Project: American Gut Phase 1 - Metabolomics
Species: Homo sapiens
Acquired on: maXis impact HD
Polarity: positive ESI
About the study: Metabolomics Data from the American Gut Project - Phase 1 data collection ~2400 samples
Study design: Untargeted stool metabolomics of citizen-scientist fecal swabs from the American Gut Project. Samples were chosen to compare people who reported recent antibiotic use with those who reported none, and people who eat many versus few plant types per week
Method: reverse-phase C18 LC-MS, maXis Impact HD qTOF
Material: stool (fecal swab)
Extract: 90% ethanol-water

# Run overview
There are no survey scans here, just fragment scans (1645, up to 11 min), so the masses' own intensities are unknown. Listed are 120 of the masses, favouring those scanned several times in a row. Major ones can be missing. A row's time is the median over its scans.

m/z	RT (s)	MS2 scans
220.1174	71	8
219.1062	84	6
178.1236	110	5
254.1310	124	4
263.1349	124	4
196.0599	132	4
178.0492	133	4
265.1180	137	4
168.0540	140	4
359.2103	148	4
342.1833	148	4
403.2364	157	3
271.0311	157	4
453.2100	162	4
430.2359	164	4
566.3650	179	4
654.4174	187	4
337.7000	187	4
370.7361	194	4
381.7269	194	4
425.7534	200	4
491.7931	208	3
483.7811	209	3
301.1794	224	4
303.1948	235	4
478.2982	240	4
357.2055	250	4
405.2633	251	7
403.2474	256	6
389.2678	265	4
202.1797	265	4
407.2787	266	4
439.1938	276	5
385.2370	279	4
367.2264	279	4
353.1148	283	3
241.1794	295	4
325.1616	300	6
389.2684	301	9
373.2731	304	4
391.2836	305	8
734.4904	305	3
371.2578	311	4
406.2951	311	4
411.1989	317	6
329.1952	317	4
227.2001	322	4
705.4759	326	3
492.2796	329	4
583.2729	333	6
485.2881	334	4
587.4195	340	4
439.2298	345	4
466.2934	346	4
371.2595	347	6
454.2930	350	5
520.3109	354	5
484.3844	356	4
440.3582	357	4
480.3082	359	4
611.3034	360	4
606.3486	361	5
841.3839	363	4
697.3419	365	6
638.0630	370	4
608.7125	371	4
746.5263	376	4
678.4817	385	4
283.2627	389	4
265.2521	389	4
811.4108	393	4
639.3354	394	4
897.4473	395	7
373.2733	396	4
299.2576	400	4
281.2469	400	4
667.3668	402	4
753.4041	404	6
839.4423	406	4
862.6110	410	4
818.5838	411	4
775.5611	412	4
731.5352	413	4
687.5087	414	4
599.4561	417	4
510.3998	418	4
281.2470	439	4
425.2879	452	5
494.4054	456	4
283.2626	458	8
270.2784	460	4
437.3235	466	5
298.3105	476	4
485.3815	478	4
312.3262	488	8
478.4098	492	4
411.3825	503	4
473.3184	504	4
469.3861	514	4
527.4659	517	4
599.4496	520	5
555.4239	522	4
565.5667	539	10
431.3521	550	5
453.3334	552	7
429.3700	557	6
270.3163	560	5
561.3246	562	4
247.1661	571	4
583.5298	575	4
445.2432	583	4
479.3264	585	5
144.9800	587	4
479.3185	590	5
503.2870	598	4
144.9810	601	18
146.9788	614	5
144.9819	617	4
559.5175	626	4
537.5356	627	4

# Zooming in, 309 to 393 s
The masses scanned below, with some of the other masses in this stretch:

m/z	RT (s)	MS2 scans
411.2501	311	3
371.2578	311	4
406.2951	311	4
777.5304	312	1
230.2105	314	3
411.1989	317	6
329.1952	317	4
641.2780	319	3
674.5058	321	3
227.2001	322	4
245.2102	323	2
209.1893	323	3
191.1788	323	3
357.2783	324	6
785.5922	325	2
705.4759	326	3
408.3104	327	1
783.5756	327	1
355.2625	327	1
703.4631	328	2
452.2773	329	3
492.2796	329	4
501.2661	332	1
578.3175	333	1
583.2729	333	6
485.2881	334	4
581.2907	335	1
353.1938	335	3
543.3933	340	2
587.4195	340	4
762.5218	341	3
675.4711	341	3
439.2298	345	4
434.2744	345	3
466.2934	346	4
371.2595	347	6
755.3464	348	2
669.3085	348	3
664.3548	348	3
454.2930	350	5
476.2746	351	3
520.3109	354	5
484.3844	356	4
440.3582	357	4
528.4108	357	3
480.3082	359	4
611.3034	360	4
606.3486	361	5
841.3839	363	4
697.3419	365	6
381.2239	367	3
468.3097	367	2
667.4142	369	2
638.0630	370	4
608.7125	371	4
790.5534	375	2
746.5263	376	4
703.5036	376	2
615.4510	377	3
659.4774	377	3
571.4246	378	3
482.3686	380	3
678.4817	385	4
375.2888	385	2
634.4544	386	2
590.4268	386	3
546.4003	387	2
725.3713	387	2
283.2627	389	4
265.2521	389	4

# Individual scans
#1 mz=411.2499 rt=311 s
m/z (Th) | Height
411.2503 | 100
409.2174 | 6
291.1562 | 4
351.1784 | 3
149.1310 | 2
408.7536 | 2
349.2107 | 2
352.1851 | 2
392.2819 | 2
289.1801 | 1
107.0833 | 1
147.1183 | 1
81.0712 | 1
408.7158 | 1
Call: Best ion formula, uncertain: C24H36NaO4+. This scan alone may not settle the call.

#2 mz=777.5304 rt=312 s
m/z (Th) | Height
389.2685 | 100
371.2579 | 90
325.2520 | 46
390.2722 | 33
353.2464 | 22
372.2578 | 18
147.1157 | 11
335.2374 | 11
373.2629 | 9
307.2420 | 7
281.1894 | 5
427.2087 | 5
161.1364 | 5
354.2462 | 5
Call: Composition C48H73O8+; not identified further.

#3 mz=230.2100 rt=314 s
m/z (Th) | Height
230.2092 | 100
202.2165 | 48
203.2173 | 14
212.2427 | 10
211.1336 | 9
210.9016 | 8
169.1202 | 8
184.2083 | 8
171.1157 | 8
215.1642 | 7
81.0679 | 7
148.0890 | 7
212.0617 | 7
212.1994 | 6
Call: Neutral losses: H2O to 212.1994. Formula: undetermined. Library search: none.

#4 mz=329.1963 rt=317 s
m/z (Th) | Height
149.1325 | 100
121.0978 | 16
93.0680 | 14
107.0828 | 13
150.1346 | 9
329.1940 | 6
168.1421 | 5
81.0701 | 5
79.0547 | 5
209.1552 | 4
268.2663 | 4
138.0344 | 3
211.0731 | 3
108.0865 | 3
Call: Neutral losses: C6H12O6 to 149.1325. Best ion formula, uncertain: C17H29O6+. This scan alone may not settle the call.

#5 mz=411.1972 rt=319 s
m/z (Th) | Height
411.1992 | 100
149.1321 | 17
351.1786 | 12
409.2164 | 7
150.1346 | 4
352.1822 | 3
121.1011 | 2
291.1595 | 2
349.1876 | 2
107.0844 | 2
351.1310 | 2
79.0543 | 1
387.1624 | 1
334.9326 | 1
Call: Best ion formula, uncertain: C19H32NaO8+. This scan alone may not settle the call.

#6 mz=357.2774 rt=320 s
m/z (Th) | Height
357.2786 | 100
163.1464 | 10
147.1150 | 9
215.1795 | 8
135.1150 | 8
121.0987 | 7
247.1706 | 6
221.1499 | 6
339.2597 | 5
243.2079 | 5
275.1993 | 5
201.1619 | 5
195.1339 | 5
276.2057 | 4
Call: Composition C24H37O2+; not identified further. This scan alone may not settle the call.

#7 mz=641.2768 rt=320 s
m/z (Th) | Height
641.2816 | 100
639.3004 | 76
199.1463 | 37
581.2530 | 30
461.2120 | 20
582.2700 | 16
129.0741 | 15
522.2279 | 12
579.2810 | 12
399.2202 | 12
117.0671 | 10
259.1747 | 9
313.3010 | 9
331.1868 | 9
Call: Neutral losses: C6H12O6 to 461.2120. Formula: undetermined. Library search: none.

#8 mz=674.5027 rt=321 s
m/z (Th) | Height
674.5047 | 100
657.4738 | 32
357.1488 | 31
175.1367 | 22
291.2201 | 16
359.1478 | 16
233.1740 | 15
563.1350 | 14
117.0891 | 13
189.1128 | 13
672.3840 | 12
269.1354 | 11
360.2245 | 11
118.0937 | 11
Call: Best ion formula, uncertain: C33H72NO12+. This scan alone may not settle the call.

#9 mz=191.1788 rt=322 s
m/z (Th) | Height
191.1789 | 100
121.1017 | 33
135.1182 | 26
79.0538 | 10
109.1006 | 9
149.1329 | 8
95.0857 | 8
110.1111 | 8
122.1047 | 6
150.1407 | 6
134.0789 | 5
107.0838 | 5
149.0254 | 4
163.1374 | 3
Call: Neutral losses: C3H6 to 149.1329. Best ion formula, uncertain: C14H23+. May be an in-source fragment.

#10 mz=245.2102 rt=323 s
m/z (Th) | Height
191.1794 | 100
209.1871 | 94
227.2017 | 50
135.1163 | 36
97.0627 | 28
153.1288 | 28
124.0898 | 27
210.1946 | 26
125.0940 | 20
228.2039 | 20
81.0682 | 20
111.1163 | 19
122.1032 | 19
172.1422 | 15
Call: Neutral losses: 3 H2O to 191.1794. Composition C14H29O3+; not identified further. This ion alone may not settle the call.

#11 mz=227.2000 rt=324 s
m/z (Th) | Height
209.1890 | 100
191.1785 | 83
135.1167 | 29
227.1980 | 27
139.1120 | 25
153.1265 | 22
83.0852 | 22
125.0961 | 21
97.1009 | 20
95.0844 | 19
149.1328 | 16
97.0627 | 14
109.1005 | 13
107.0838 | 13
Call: Neutral losses: H2O to 209.1890, 2 H2O to 191.1785. Tentatively delta-Tetradecalactone, CCCCCCCCCC1CCCC(=O)O1 or a related isomer (C14H26O2, [M+H]+).
Candidates for C14H26O2 [M+H]+, with the chance of each: delta-Tetradecalactone, CCCCCCCCCC1CCCC(=O)O1 (36%) | gamma-Tetradecalactone, CCCCCCCCCCC1CCC(=O)O1 (7%) | 8-heptyloxocan-2-one, CCCCCCCC1CCCCCC(=O)O1 (4%) | none of these (53%)

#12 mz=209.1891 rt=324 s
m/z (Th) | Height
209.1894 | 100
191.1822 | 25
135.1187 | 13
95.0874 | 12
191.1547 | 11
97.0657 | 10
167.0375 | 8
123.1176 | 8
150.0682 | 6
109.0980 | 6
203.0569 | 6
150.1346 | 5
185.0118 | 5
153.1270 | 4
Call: Comes out with scan 11, and the two masses fit one molecule, C14H26O2, as [M+H]+ there and [M+H-H2O]+ here. The ion is then C14H25O+.

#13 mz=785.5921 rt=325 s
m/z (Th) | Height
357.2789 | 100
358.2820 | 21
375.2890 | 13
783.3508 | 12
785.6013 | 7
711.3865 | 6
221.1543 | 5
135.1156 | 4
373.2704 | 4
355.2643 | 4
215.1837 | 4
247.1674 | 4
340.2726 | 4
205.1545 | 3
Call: Composition C48H81O8+; not identified further.

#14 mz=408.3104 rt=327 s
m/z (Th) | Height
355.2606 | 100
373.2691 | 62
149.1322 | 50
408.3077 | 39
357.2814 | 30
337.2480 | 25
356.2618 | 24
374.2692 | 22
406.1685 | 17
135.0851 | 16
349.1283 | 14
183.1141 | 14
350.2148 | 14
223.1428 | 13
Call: Composition C24H42NO4+; not identified further.

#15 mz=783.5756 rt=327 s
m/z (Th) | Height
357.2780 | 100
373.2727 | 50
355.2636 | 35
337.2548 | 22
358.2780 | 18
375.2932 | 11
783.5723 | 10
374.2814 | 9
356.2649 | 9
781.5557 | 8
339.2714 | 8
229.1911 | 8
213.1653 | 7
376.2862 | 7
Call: Best ion formula, uncertain: C48H79O8+. This scan alone may not settle the call.
Candidates for C48H78O8 [M+H]+, with the chance of each: CC(CCC(=O)OC1CCC2(C)C(C1)CC(O)C1C2CC(O)C2(C)C(C(C)CCC(=O)O)CCC12)C1CCC2C3CCC4CC(O)CCC4(C)C3CC(O)C12C (13%) | CC(CCC(=O)O)C1CCC2C3C(O)CC4CC(OC(=O)CCC(C)C5CCC6C7C(O)CC8CC(O)CCC8(C)C7CC(O)C56C)CCC4(C)C3CCC12C (7%) | CC(CCC(=O)OC1CCC2(C)C(C1)CC(O)C1C2CC(O)C2(C)C(C(C)CCC(=O)O)CCC12)C1CCC2C3C(O)CC4CC(O)CCC4(C)C3CCC12C (3%) | none of these (77%)

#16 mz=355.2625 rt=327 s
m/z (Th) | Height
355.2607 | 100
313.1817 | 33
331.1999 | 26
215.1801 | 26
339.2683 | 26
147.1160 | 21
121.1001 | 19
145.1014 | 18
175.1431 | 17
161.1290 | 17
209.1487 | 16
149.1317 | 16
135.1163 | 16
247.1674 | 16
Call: Composition C24H35O2+; not identified further.

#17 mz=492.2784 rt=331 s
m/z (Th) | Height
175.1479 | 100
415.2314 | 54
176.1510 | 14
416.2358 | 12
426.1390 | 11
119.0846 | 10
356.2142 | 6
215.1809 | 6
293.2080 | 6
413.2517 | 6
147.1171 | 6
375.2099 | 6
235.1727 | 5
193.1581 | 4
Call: Likely formula C23H38O10 ([M+NH4]+, ion C23H42NO10+). This scan alone may not settle the call.

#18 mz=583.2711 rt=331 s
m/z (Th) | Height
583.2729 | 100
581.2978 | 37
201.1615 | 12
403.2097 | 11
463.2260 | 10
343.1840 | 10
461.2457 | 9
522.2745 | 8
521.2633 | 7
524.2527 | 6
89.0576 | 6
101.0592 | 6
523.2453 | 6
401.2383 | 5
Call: Best ion formula, uncertain: C27H44NaO12+. This scan alone may not settle the call.

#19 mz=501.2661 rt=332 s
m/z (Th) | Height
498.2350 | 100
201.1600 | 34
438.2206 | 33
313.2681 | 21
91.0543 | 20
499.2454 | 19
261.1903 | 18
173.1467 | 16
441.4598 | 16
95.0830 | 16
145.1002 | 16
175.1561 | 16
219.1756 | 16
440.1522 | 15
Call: Small ions: 145.1002 C11H13+, 91.0543 C7H7+. Formula: undetermined. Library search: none.

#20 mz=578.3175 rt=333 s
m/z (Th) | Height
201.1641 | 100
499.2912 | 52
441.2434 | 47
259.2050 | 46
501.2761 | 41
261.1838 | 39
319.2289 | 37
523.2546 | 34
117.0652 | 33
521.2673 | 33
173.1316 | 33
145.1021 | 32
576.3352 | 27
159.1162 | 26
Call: Best ion formula, uncertain: C27H48NO12+. This scan alone may not settle the call.

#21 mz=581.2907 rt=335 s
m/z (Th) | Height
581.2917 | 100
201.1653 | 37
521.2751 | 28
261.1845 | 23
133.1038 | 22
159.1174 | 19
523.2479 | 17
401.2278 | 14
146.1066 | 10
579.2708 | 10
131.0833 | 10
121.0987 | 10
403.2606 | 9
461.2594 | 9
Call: Neutral losses: C6H12O6 to 401.2278. Best ion formula, uncertain: C28H46NaO11+. This scan alone may not settle the call.

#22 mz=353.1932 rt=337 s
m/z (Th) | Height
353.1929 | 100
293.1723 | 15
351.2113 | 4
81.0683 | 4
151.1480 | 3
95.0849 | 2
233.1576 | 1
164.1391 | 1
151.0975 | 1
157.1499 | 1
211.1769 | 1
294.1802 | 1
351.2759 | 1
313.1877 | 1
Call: Neutral losses: C2H4O2 to 293.1723. Best ion formula, uncertain: C17H30NaO6+. This scan alone may not settle the call.

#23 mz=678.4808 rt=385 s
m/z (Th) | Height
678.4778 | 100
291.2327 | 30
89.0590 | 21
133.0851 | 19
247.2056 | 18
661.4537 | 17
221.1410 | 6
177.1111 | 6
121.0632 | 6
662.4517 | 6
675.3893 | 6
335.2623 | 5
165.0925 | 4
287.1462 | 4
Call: Neutral losses: NH3 to 661.4537. Small ions: 133.0851 C6H13O3+, 89.0590 C4H9O2+. Formula: undetermined. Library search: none.

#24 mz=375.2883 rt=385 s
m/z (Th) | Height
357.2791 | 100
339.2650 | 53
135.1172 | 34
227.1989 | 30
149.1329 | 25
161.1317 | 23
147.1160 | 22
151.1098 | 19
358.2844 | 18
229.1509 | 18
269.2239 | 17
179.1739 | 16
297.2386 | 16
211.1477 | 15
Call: Composition C24H39O3+; not identified further.

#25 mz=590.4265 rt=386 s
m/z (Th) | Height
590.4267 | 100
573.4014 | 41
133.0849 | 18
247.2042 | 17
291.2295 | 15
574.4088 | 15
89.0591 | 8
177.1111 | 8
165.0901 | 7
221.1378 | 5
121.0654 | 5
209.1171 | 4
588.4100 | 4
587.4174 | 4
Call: Best ion formula, uncertain: C31H60NO9+.

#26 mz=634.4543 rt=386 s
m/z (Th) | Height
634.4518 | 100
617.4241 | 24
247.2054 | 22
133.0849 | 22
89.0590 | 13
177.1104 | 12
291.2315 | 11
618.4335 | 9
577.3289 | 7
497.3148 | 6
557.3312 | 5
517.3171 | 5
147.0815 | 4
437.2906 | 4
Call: Small ions: 89.0590 C4H9O2+. Formula: undetermined. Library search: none.

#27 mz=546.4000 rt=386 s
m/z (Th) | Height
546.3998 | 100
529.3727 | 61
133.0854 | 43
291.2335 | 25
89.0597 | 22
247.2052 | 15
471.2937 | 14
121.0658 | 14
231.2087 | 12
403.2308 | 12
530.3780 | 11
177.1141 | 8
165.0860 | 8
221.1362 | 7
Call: Neutral losses: NH3 to 529.3727. Likely formula C29H52O8 ([M+NH4]+, ion C29H56NO8+).
Candidates for C29H52O8 [M+NH4]+, with the chance of each: CCCCCCC(C)(C)c1ccc(OCCOCCOCCOCCOCCOCCOCCO)cc1 (21%) | CCCCCCCCCc1ccc(OCCOCCOCCOCCOCCOCCOCCO)cc1 (12%) | none of these (67%)

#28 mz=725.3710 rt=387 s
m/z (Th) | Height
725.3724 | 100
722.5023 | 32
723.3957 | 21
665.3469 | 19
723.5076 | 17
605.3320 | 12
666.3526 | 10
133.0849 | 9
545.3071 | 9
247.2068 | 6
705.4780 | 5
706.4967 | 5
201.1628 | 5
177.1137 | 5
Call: Neutral losses: C6H12O6 to 545.3071. Best ion formula, uncertain: C35H58NaO14+. This scan alone may not settle the call.

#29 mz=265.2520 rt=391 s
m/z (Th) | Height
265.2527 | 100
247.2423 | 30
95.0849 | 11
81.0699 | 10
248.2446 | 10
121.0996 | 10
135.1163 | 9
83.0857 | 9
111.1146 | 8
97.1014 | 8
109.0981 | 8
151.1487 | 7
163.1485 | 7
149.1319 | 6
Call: Neutral losses: H2O to 247.2423. Composition C18H33O+; not identified further.

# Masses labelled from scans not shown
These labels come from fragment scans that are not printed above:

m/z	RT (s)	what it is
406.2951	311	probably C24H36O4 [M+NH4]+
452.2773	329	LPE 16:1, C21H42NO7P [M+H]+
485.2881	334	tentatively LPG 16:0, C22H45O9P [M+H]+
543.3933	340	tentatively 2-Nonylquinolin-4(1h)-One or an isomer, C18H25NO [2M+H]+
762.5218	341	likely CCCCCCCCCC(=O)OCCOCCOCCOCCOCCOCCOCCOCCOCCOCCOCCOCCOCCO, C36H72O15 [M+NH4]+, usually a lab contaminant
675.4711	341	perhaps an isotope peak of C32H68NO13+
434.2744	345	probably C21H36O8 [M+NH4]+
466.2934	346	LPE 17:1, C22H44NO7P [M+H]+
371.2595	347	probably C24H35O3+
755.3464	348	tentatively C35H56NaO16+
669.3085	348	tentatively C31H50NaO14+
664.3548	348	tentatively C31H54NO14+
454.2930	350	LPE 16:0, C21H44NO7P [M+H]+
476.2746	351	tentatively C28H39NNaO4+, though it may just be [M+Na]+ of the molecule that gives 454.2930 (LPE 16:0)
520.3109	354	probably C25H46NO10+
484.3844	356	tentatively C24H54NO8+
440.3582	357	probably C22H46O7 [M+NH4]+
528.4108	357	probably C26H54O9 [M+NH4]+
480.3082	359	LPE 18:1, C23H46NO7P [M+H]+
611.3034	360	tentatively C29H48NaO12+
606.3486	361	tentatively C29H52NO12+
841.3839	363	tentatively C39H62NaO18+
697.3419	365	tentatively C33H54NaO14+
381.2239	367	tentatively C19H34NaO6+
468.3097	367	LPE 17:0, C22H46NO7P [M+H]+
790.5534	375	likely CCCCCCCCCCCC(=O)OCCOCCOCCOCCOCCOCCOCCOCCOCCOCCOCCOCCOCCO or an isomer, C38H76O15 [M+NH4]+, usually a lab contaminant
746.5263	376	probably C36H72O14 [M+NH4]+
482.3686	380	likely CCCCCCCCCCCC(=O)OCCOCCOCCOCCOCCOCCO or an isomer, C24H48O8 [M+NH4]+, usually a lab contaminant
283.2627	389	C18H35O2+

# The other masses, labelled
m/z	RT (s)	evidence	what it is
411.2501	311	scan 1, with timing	probably [M+Na]+ of the molecule that gives 406.2951 (C24H36O4)
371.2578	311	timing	probably [M+H-H2O]+ of the molecule that gives 406.2951 (C24H36O4)
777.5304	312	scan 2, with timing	probably [2M+H]+ of the molecule that gives 406.2951 (C24H36O4)
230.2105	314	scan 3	no label
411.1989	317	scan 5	tentatively C19H32NaO8+
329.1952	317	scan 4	tentatively C17H29O6+
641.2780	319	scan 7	no label
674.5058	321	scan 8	tentatively C33H72NO12+
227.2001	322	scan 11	tentatively delta-Tetradecalactone or an isomer, C14H26O2 [M+H]+
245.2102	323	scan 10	probably C14H29O3+
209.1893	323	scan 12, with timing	probably [M+H-H2O]+ of the molecule that gives 227.2001 (tentatively delta-Tetradecalactone or an isomer)
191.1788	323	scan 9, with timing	probably [M+H-2H2O]+ of the molecule that gives 227.2001 (tentatively delta-Tetradecalactone or an isomer)
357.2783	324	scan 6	probably C24H37O2+
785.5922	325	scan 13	probably C48H81O8+
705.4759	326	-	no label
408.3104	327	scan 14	probably C24H42NO4+
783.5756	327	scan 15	tentatively C48H79O8+
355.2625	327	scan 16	probably C24H35O2+
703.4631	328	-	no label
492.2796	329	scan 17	probably C23H38O10 [M+NH4]+
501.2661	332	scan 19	no label
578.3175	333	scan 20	tentatively C27H48NO12+
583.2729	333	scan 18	tentatively C27H44NaO12+
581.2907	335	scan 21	tentatively C28H46NaO11+
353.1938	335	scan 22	tentatively C17H30NaO6+
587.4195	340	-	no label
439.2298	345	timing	probably [M+Na]+ of the molecule that gives 434.2744 (C21H36O8)
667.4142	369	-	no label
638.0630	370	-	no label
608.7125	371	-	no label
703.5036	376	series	probably a PEG-type polymer or detergent, one of a series 44.026 Da apart in neutral mass
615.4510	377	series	probably a PEG-type polymer or detergent, one of a series 44.026 Da apart in neutral mass
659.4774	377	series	probably a PEG-type polymer or detergent, one of a series 44.026 Da apart in neutral mass
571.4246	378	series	probably a PEG-type polymer or detergent, one of a series 44.026 Da apart in neutral mass
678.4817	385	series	probably a PEG-type polymer or detergent, one of a series 44.026 Da apart in neutral mass
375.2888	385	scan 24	probably C24H39O3+
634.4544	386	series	probably a PEG-type polymer or detergent, one of a series 44.026 Da apart in neutral mass
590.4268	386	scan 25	tentatively C31H60NO9+, in a PEG-type series, so probably a contaminant
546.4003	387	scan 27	probably C29H52O8 [M+NH4]+, in a PEG-type series, so probably a contaminant
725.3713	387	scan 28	tentatively C35H58NaO14+
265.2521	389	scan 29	probably C18H33O+

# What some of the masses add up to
- At 311 s, 4 masses probably come from one molecule, C24H36O4: 406.2951 [M+NH4]+, 411.2501 [M+Na]+, 371.2578 [M+H-H2O]+ and 777.5304 [2M+H]+.
- At 322 s, 3 masses probably come from one molecule, tentatively delta-Tetradecalactone or an isomer (C14H26O2): 227.2001 [M+H]+, 209.1893 [M+H-H2O]+ and 191.1788 [M+H-2H2O]+.
- At 345 s, 2 masses probably come from one molecule, C21H36O8: 434.2744 [M+NH4]+ and 439.2298 [M+Na]+.